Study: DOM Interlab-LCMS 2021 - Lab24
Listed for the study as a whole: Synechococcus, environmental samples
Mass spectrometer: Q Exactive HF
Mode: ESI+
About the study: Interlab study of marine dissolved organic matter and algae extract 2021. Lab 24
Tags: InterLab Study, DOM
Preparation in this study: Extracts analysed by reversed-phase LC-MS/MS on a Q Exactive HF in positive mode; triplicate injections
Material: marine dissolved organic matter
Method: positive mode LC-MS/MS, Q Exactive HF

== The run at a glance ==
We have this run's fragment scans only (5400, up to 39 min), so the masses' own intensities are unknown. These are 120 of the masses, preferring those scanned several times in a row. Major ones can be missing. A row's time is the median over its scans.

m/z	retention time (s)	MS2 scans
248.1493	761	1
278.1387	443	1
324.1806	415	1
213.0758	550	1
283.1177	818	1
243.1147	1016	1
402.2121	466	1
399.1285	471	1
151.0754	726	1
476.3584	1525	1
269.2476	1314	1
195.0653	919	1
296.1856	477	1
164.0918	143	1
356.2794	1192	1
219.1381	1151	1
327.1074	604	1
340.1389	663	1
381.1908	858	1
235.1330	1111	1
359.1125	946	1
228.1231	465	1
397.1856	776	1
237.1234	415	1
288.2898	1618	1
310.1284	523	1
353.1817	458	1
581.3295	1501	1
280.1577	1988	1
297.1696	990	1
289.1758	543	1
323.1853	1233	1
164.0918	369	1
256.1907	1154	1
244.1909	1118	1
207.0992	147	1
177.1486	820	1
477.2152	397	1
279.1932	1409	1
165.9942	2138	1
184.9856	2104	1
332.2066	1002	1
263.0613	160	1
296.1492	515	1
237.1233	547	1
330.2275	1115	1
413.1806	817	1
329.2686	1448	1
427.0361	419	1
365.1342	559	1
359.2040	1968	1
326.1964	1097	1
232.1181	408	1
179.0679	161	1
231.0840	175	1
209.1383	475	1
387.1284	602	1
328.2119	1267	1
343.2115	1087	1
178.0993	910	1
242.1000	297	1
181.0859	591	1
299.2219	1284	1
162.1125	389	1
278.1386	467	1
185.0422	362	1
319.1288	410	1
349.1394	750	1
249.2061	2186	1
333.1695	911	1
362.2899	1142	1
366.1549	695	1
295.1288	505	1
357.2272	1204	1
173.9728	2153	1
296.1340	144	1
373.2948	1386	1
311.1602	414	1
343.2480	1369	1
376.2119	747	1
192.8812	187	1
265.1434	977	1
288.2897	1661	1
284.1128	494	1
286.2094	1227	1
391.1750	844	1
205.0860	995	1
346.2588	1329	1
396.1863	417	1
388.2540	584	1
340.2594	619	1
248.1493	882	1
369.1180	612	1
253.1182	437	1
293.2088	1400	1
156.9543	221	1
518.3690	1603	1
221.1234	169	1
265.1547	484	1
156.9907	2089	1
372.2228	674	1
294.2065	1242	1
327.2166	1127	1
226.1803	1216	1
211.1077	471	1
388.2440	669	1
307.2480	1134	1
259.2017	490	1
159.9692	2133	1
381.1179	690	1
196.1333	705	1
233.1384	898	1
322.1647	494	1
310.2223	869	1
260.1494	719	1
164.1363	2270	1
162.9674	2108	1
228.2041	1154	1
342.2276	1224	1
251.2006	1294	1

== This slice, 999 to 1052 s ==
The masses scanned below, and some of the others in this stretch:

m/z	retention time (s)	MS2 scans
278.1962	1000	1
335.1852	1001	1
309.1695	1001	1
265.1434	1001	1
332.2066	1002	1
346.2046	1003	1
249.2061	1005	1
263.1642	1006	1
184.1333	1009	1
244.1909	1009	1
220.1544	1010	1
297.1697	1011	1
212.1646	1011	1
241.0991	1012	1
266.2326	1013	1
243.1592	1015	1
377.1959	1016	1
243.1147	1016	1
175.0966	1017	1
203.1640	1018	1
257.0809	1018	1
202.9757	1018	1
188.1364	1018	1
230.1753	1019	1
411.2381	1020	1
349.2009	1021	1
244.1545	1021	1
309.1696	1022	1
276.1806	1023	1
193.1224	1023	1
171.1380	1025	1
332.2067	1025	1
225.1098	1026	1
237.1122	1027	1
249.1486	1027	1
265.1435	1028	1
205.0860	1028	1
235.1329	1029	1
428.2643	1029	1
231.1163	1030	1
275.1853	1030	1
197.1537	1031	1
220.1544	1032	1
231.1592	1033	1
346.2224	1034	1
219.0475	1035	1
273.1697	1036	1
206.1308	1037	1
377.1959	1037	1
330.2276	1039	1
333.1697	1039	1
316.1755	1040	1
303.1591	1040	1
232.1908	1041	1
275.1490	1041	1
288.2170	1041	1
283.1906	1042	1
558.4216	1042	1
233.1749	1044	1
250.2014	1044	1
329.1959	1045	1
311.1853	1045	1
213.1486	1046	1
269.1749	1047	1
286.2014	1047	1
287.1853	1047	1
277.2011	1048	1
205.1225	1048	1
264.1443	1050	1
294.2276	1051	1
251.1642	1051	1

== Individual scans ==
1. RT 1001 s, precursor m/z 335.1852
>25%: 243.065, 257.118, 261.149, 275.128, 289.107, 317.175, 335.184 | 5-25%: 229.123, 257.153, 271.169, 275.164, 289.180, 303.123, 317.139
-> Tentative composition C19H27O5+.
Assigned peaks: 335.184: C19H27O5+ (precursor) | 317.175: C19H25O4+ (H2O lost) | 289.180: C18H25O3+ (CH2O2 lost) | 275.164: C17H23O3+ (C2H4O2 lost) | 275.128: C16H19O4+ (C3H8O lost) | 271.169: C18H23O2+ (CH2O2 + H2O lost) | 261.149: C16H21O3+ (C3H6O2 lost) | 257.153: C17H21O2+ (C2H6O3 lost) | 257.118: C16H17O3+ | 229.123: C15H17O2+

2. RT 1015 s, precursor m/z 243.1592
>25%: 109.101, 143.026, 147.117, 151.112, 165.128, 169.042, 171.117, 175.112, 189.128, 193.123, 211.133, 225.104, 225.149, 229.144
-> C13H23O4+; most likely C13H22O4 as [M+H]+. No structure assigned.
Assigned peaks: 229.144: C12H21O4+ (CH2 lost) | 225.149: C13H21O3+ (H2O lost) | 211.133: C12H19O3+ (CH4O lost) | 193.123: C12H17O2+ | 189.128: C13H17O+ (3 H2O lost) | 175.112: C12H15O+ | 171.117: C13H15+ | 165.128: C11H17O+ (C2H6O3 lost) | 151.112: C10H15O+ (C3H8O3 lost) | 147.117: C11H15+ | 109.101: C8H13+

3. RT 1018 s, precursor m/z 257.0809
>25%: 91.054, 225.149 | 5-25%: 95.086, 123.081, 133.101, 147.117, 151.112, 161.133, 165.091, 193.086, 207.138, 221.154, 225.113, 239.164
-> C15H13O4+; most likely C15H12O4 as [M+H]+. No structure assigned.
Assigned peaks: 91.054: C7H7+

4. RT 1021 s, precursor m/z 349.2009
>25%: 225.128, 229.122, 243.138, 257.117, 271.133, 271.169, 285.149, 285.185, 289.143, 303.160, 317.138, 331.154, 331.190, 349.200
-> C20H29O5+; most likely C20H28O5 as [M+H]+. No structure assigned.
Assigned peaks: 349.200: C20H29O5+ (precursor) | 331.190: C20H27O4+ (H2O lost) | 303.160: C18H23O4+ (C2H6O lost) | 289.143: C17H21O4+ (C3H8O lost) | 285.185: C19H25O2+ (CH2O2 + H2O lost) | 285.149: C18H21O3+ | 271.169: C18H23O2+ (C2H6O3 lost) | 271.133: C17H19O3+ | 243.138: C16H19O2+ | 229.122: C15H17O2+

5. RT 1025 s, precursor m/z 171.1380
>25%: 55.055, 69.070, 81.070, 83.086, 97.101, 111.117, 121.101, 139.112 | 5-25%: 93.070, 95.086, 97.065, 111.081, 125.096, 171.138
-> The ion is C10H19O2+.
Assigned peaks: 171.138: C10H19O2+ (precursor) | 139.112: C9H15O+ (CH4O lost) | 125.096: C8H13O+ (C2H6O lost) | 121.101: C9H13+ | 111.117: C8H15+ (C2H4O2 lost) | 111.081: C7H11O+ (C3H8O lost) | 97.101: C7H13+ (C3H6O2 lost) | 97.065: C6H9O+ (C4H10O lost) | 95.086: C7H11+ (C3H8O2 lost) | 93.070: C7H9+ | 83.086: C6H11+ (C4H8O2 lost) | 81.070: C6H9+ (C4H10O2 lost) | 69.070: C5H9+ | 55.055: C4H7+

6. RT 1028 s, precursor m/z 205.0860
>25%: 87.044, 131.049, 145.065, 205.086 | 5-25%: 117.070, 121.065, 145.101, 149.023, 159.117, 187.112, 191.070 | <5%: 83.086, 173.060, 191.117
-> The ion is C12H13O3+.
Assigned peaks: 205.086: C12H13O3+ (precursor) | 191.070: C11H11O3+ (CH2 lost) | 173.060: C11H9O2+ (CH4O lost) | 149.023: C8H5O3+ (C4H8 lost) | 145.065: C10H9O+ (C2H4O2 lost) | 131.049: C9H7O+ (C3H6O2 lost) | 121.065: C8H9O+ (C4H4O2 lost) | 117.070: C9H9+ (C3H4O3 lost) | 87.044: C4H7O2+

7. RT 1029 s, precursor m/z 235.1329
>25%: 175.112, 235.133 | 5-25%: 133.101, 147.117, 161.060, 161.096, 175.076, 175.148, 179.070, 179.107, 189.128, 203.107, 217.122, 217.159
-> The ion is C14H19O3+.
Assigned peaks: 235.133: C14H19O3+ (precursor) | 217.122: C14H17O2+ (H2O lost) | 203.107: C13H15O2+ (CH4O lost) | 189.128: C13H17O+ (CH2O2 lost) | 179.107: C11H15O2+ (C3H4O lost) | 179.070: C10H11O3+ (C4H8 lost) | 175.112: C12H15O+ (C2H4O2 lost) | 175.076: C11H11O2+ (C3H8O lost) | 161.096: C11H13O+ (C3H6O2 lost) | 161.060: C10H9O2+ (C4H10O lost) | 147.117: C11H15+ (C3H4O3 lost) | 133.101: C10H13+

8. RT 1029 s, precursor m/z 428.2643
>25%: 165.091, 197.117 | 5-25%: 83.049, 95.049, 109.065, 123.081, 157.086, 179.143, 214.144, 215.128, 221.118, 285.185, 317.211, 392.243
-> The ion is C22H38NO7+.
Assigned peaks: 392.243: C22H34NO5+ (2 H2O lost) | 317.211: C20H29O3+ | 285.185: C19H25O2+ | 221.118: C13H17O3+ | 215.128: C11H19O4+ | 214.144: C11H20NO3+ | 197.117: C11H17O3+ | 179.143: C12H19O+ | 165.091: C10H13O2+ | 157.086: C8H13O3+ | 123.081: C8H11O+ | 109.065: C7H9O+ | 95.049: C6H7O+ | 83.049: C5H7O+

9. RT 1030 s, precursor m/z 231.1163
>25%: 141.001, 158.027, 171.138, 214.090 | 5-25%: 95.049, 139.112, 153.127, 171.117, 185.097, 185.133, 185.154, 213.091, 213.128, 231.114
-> Tentative composition C10H19N2O2S+.
Assigned peaks: 231.114: C10H19N2O2S+ (precursor) | 214.090: C10H16NO2S+ (NH3 lost) | 171.138: C10H19O2+ (N2S lost) | 158.027: C6H8NO2S+ (C4H11N lost) | 153.127: C10H17O+ (H2N2OS lost) | 139.112: C9H15O+ (CH4N2OS lost) | 95.049: C6H7O+

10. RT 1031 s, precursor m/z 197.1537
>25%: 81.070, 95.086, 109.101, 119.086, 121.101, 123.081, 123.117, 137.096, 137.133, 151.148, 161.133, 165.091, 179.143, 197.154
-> The ion is C12H21O2+.
Assigned peaks: 197.154: C12H21O2+ (precursor) | 179.143: C12H19O+ (H2O lost) | 161.133: C12H17+ (2 H2O lost) | 151.148: C11H19+ (CH2O2 lost) | 137.133: C10H17+ (C2H4O2 lost) | 137.096: C9H13O+ (C3H8O lost) | 123.117: C9H15+ (C3H6O2 lost) | 123.081: C8H11O+ (C4H10O lost) | 121.101: C9H13+ (C3H8O2 lost) | 119.086: C9H11+ | 109.101: C8H13+ (C4H8O2 lost) | 95.086: C7H11+ | 81.070: C6H9+

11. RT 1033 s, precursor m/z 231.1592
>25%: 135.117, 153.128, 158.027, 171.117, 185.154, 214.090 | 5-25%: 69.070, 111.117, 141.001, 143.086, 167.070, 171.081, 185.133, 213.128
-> C12H23O4+; most likely C12H22O4 as [M+H]+. No structure assigned.
Assigned peaks: 185.154: C11H21O2+ (CH2O2 lost) | 153.128: C10H17O+ (C2H6O3 lost) | 143.086: C11H11+ | 135.117: C10H15+ | 111.117: C8H15+ | 69.070: C5H9+

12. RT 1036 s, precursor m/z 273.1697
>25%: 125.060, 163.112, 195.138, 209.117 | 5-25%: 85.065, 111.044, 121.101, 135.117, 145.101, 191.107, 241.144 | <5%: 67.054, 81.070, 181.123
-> C14H25O5+; most likely C14H24O5 as [M+H]+. No structure assigned.
Assigned peaks: 241.144: C13H21O4+ (CH4O lost) | 209.117: C12H17O3+ | 195.138: C12H19O2+ (C2H6O3 lost) | 191.107: C12H15O2+ | 163.112: C11H15O+ | 145.101: C11H13+ | 135.117: C10H15+ | 125.060: C7H9O2+ | 121.101: C9H13+ | 111.044: C6H7O2+ | 85.065: C5H9O+ | 81.070: C6H9+ | 67.054: C5H7+

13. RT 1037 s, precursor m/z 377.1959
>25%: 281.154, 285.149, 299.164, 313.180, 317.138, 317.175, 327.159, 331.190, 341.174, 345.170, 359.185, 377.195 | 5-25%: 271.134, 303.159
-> C21H29O6+; most likely C21H28O6 as [M+H]+. No structure assigned.
Assigned peaks: 377.195: C21H29O6+ (precursor) | 359.185: C21H27O5+ (H2O lost) | 345.170: C20H25O5+ (CH4O lost) | 341.174: C21H25O4+ (2 H2O lost) | 331.190: C20H27O4+ (CH2O2 lost) | 327.159: C20H23O4+ | 317.175: C19H25O4+ (C2H4O2 lost) | 317.138: C18H21O5+ (C3H8O lost) | 313.180: C20H25O3+ (CH2O2 + H2O lost) | 303.159: C18H23O4+ (C3H6O2 lost) | 299.164: C19H23O3+ (C2H6O3 lost) | 285.149: C18H21O3+ (C3H8O3 lost) | 281.154: C19H21O2+ | 271.134: C17H19O3+

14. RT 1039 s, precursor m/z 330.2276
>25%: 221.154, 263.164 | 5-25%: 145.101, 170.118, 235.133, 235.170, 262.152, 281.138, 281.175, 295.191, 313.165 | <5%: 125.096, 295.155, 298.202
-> C17H32NO5+; most likely C17H28O5 as [M+NH4]+. No structure assigned.
Assigned peaks: 295.191: C17H27O4+ (H2O + NH3 lost) | 281.175: C16H25O4+ | 263.164: C16H23O3+ | 235.170: C15H23O2+ | 235.133: C14H19O3+ | 221.154: C14H21O2+ | 170.118: C9H16NO2+ | 145.101: C11H13+ | 125.096: C8H13O+

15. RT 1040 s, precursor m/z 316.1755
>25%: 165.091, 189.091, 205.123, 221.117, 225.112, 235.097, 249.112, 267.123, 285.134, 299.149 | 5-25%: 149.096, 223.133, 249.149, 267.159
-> C15H26NO6+; most likely C15H22O6 as [M+NH4]+. No structure assigned.
Assigned peaks: 299.149: C15H23O6+ (NH3 lost) | 285.134: C14H21O6+ (CH5N lost) | 267.123: C14H19O5+ | 249.112: C14H17O4+ | 235.097: C13H15O4+ | 225.112: C12H17O4+ (C3H9NO2 lost) | 223.133: C13H19O3+ (C2H7NO3 lost) | 221.117: C13H17O3+ | 205.123: C13H17O2+ | 189.091: C12H13O2+ | 165.091: C10H13O2+ | 149.096: C10H13O+

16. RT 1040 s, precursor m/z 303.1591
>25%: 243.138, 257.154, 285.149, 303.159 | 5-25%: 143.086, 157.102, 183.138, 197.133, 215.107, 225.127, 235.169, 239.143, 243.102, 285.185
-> The ion is C18H23O4+.
Assigned peaks: 303.159: C18H23O4+ (precursor) | 285.149: C18H21O3+ (H2O lost) | 257.154: C17H21O2+ (CH2O2 lost) | 243.138: C16H19O2+ (C2H4O2 lost) | 243.102: C15H15O3+ (C3H8O lost) | 239.143: C17H19O+ (CH2O2 + H2O lost) | 225.127: C16H17O+ (C2H6O3 lost) | 215.107: C14H15O2+ (C4H8O2 lost) | 197.133: C15H17+ | 183.138: C11H19O2+ | 157.102: C12H13+ | 143.086: C11H11+

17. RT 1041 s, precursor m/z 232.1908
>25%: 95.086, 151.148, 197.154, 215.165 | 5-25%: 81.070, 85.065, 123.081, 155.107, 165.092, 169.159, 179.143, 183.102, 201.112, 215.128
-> C12H26NO3+; most likely C12H22O3 as [M+NH4]+. No structure assigned.
Assigned peaks: 215.165: C12H23O3+ (NH3 lost) | 197.154: C12H21O2+ (H2O + NH3 lost) | 179.143: C12H19O+ (2 H2O + NH3 lost) | 169.159: C11H21O+ (CH5NO2 lost) | 155.107: C9H15O2+ | 151.148: C11H19+ | 123.081: C8H11O+ | 95.086: C7H11+ | 85.065: C5H9O+ | 81.070: C6H9+

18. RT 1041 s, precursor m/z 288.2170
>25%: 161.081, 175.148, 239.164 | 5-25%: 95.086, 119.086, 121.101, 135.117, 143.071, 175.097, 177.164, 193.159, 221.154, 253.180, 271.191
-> The ion is C15H30NO4+.
Assigned peaks: 271.191: C15H27O4+ (NH3 lost) | 253.180: C15H25O3+ (H2O + NH3 lost) | 239.164: C14H23O3+ | 221.154: C14H21O2+ | 193.159: C13H21O+ | 177.164: C13H21+ | 175.148: C13H19+ | 175.097: C8H15O4+ | 161.081: C7H13O4+ | 143.071: C7H11O3+ | 135.117: C10H15+ | 121.101: C9H13+ | 119.086: C9H11+ | 95.086: C7H11+

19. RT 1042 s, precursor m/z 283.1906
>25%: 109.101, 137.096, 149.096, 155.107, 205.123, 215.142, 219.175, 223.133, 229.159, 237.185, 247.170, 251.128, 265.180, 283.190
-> The ion is C16H27O4+.
Assigned peaks: 283.190: C16H27O4+ (precursor) | 265.180: C16H25O3+ (H2O lost) | 247.170: C16H23O2+ (2 H2O lost) | 237.185: C15H25O2+ (CH2O2 lost) | 229.159: C16H21O+ (3 H2O lost) | 223.133: C13H19O3+ (C3H8O lost) | 219.175: C15H23O+ (CH2O2 + H2O lost) | 215.142: C15H19O+ | 205.123: C13H17O2+ | 155.107: C9H15O2+ | 149.096: C10H13O+ | 137.096: C9H13O+ | 109.101: C8H13+

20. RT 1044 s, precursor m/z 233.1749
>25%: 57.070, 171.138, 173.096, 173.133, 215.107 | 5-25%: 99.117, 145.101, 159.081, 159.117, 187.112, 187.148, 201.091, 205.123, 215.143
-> C12H25O4+; most likely C12H24O4 as [M+H]+. No structure assigned.
Assigned peaks: 171.138: C10H19O2+ (C2H6O2 lost) | 145.101: C11H13+ | 99.117: C7H15+ | 57.070: C4H9+

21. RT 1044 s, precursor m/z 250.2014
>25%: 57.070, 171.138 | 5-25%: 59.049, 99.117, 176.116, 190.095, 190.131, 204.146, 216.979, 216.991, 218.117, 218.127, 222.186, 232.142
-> Elutes with scan 20, and the two masses fit one molecule, C12H24O4, as [M+H]+ there and [M+NH4]+ here. That would make the ion C12H28NO4+.
Assigned peaks: 171.138: C10H19O2+ | 99.117: C7H15+ | 59.049: C3H7O+ | 57.070: C4H9+
Possible structures for C12H24O4 [M+NH4]+ (probability): 17% 2-(2-hydroxyethoxy)ethyl octanoate, CCCCCCCC(=O)OCCOCCO | 7% 2-(2-hydroxyethoxy)ethyl 6-methylheptanoate, CC(C)CCCCC(=O)OCCOCCO | 76% not listed

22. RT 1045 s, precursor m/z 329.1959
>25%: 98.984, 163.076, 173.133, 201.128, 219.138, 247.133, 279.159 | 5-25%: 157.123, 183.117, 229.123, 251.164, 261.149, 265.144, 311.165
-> C17H29O6+; most likely C17H28O6 as [M+H]+. No structure assigned.
Assigned peaks: 279.159: C16H23O4+ | 265.144: C15H21O4+ | 261.149: C16H21O3+ | 251.164: C15H23O3+ (C2H6O3 lost) | 247.133: C15H19O3+ | 229.123: C15H17O2+ | 219.138: C14H19O2+ | 201.128: C14H17O+ | 183.117: C14H15+ | 173.133: C13H17+ | 163.076: C10H11O2+ | 157.123: C9H17O2+

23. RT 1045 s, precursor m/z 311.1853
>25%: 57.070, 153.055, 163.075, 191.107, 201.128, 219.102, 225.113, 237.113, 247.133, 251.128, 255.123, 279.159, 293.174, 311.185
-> The ion is C17H27O5+.
Assigned peaks: 311.185: C17H27O5+ (precursor) | 293.174: C17H25O4+ (H2O lost) | 279.159: C16H23O4+ (CH4O lost) | 255.123: C13H19O5+ (C4H8 lost) | 251.128: C14H19O4+ (C3H8O lost) | 247.133: C15H19O3+ | 237.113: C13H17O4+ (C4H10O lost) | 225.113: C12H17O4+ (C5H10O lost) | 201.128: C14H17O+ | 191.107: C12H15O2+ | 163.075: C10H11O2+ | 153.055: C8H9O3+ | 57.070: C4H9+

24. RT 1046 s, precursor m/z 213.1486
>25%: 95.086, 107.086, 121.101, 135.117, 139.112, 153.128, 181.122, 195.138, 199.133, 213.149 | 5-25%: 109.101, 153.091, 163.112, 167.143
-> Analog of Methyl jasmonate (CCC=CCC1C(=O)CCC1CC(=O)OC); mass difference -12.0000, -C. 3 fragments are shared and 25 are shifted. Formula C12H20O3, [M+H]+. Treat the relationship as a lead only.
Assigned peaks: 213.149: C12H21O3+ (precursor) | 195.138: C12H19O2+ (H2O lost) | 181.122: C11H17O2+ (CH4O lost) | 163.112: C11H15O+ | 153.128: C10H17O+ (C2H4O2 lost) | 153.091: C9H13O2+ (C3H8O lost) | 139.112: C9H15O+ (C3H6O2 lost) | 135.117: C10H15+ (C2H6O3 lost) | 121.101: C9H13+ (C3H8O3 lost) | 109.101: C8H13+ | 107.086: C8H11+ | 95.086: C7H11+

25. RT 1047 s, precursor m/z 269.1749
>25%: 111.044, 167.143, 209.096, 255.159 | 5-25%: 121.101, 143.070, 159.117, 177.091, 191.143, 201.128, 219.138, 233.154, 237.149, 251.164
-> The ion is C15H25O4+.
Assigned peaks: 255.159: C14H23O4+ (CH2 lost) | 251.164: C15H23O3+ (H2O lost) | 237.149: C14H21O3+ (CH4O lost) | 233.154: C15H21O2+ (2 H2O lost) | 219.138: C14H19O2+ | 201.128: C14H17O+ | 191.143: C13H19O+ (C2H6O3 lost) | 167.143: C11H19O+ | 159.117: C12H15+ | 143.070: C7H11O3+ | 121.101: C9H13+ | 111.044: C6H7O2+

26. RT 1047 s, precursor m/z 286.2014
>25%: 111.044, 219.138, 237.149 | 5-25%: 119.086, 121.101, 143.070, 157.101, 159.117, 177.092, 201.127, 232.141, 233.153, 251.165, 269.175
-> The ion is C15H28NO4+.
Assigned peaks: 269.175: C15H25O4+ (NH3 lost) | 251.165: C15H23O3+ (H2O + NH3 lost) | 237.149: C14H21O3+ | 233.153: C15H21O2+ (2 H2O + NH3 lost) | 219.138: C14H19O2+ | 201.127: C14H17O+ | 159.117: C12H15+ | 157.101: C12H13+ | 143.070: C7H11O3+ | 121.101: C9H13+ | 119.086: C9H11+ | 111.044: C6H7O2+

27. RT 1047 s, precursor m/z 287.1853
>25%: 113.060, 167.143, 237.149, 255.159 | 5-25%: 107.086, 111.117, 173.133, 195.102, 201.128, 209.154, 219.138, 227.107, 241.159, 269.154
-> C15H27O5+; most likely C15H26O5 as [M+H]+. No structure assigned.
Assigned peaks: 255.159: C14H23O4+ (CH4O lost) | 237.149: C14H21O3+ | 219.138: C14H19O2+ | 209.154: C13H21O2+ (C2H6O3 lost) | 201.128: C14H17O+ | 173.133: C13H17+ | 167.143: C11H19O+ | 113.060: C6H9O2+ | 111.117: C8H15+ | 107.086: C8H11+

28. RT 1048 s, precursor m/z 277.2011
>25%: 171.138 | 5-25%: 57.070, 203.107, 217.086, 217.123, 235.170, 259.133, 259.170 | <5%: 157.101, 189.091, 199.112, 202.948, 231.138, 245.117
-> C14H29O5+; most likely C14H28O5 as [M+H]+. No structure assigned.
Assigned peaks: 171.138: C10H19O2+ | 57.070: C4H9+
Possible structures for C14H28O5 [M+H]+ (probability): 18% 2-[2-(2-hydroxyethoxy)ethoxy]ethyl octanoate, CCCCCCCC(=O)OCCOCCOCCO | 82% not listed

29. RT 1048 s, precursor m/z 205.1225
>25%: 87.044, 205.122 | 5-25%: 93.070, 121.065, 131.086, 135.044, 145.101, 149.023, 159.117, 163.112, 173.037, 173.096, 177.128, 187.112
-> The ion is C13H17O2+.
Assigned peaks: 205.122: C13H17O2+ (precursor) | 187.112: C13H15O+ (H2O lost) | 177.128: C12H17O+ (CO lost) | 173.096: C12H13O+ (CH4O lost) | 163.112: C11H15O+ (C2H2O lost) | 159.117: C12H15+ (CH2O2 lost) | 145.101: C11H13+ (C2H4O2 lost) | 135.044: C8H7O2+ (C5H10 lost) | 131.086: C10H11+ (C3H6O2 lost) | 121.065: C8H9O+ (C5H8O lost) | 93.070: C7H9+ | 87.044: C4H7O2+

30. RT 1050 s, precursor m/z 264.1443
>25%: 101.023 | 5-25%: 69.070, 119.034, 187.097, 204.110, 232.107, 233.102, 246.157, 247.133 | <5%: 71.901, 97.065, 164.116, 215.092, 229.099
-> C11H22NO6+; most likely C11H18O6 as [M+NH4]+. No structure assigned.
Assigned peaks: 233.102: C10H17O6+ (CH5N lost) | 215.092: C10H15O5+ | 187.097: C9H15O4+ (C2H7NO2 lost) | 119.034: C4H7O4+ | 101.023: C4H5O3+ | 97.065: C6H9O+ | 69.070: C5H9+

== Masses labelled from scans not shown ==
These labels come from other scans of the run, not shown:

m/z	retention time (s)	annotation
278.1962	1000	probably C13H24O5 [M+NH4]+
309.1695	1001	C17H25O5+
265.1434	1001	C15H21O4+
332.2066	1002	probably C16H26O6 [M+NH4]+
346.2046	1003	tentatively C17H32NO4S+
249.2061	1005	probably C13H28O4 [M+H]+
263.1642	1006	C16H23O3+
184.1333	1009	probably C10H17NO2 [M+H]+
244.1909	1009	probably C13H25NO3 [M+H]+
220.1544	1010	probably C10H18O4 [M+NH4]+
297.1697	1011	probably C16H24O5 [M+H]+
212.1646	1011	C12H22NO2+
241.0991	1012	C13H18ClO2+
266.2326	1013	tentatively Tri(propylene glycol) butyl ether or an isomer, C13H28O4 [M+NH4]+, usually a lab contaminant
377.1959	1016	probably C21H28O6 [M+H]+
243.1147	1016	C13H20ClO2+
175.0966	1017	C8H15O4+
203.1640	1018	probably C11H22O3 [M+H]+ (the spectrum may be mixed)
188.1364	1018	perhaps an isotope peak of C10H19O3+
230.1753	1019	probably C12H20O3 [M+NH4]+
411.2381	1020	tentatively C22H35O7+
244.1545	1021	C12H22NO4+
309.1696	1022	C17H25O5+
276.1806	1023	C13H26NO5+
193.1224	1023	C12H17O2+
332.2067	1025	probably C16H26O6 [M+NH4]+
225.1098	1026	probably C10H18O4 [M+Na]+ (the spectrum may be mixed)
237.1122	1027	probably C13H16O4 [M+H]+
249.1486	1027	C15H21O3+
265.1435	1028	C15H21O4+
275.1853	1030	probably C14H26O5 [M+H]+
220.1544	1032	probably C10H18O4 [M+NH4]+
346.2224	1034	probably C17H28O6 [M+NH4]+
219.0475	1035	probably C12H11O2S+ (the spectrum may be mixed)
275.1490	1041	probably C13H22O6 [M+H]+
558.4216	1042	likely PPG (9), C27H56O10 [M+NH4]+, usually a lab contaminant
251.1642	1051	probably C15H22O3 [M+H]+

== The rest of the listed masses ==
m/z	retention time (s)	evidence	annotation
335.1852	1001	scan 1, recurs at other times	tentatively C19H27O5+ (perhaps background, or a peak's tail)
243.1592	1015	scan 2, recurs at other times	probably C13H22O4 [M+H]+ (perhaps background, or a peak's tail)
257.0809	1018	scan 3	probably C15H12O4 [M+H]+
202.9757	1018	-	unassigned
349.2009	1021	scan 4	probably C20H28O5 [M+H]+
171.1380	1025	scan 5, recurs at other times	C10H19O2+ (perhaps background, or a peak's tail)
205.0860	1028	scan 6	C12H13O3+
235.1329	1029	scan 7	C14H19O3+
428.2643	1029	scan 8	C22H38NO7+
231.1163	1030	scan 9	tentatively C10H19N2O2S+
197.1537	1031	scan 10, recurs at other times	C12H21O2+ (perhaps background, or a peak's tail)
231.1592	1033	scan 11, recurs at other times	probably C12H22O4 [M+H]+ (perhaps background, or a peak's tail)
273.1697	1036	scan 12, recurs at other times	probably C14H24O5 [M+H]+ (perhaps background, or a peak's tail)
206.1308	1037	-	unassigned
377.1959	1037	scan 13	probably C21H28O6 [M+H]+
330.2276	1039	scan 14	probably C17H28O5 [M+NH4]+
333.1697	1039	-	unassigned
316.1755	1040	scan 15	probably C15H22O6 [M+NH4]+
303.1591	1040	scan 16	C18H23O4+
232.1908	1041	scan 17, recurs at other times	probably C12H22O3 [M+NH4]+ (perhaps background, or a peak's tail)
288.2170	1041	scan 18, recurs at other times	C15H30NO4+ (perhaps background, or a peak's tail)
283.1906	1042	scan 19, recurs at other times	C16H27O4+ (perhaps background, or a peak's tail)
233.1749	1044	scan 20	probably C12H24O4 [M+H]+
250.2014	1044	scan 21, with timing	probably [M+NH4]+ of the molecule that gives 233.1749 (C12H24O4)
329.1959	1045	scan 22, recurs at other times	probably C17H28O6 [M+H]+ (perhaps background, or a peak's tail)
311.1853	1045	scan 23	C17H27O5+
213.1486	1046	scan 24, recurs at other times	probably C12H20O3 [M+H]+ (perhaps background, or a peak's tail)
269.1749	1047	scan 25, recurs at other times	C15H25O4+ (perhaps background, or a peak's tail)
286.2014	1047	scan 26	C15H28NO4+
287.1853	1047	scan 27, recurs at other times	probably C15H26O5 [M+H]+ (perhaps background, or a peak's tail)
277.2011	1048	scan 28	probably C14H28O5 [M+H]+
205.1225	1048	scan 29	C13H17O2+
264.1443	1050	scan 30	probably C11H18O6 [M+NH4]+
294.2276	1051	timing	probably [M+NH4]+ of the molecule that gives 277.2011 (C14H28O5)

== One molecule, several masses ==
- At 1044 s, 2 masses probably come from one molecule, C12H24O4: 233.1749 [M+H]+ and 250.2014 [M+NH4]+.
- At 1048 s, 2 masses probably come from one molecule, C14H28O5: 277.2011 [M+H]+ and 294.2276 [M+NH4]+.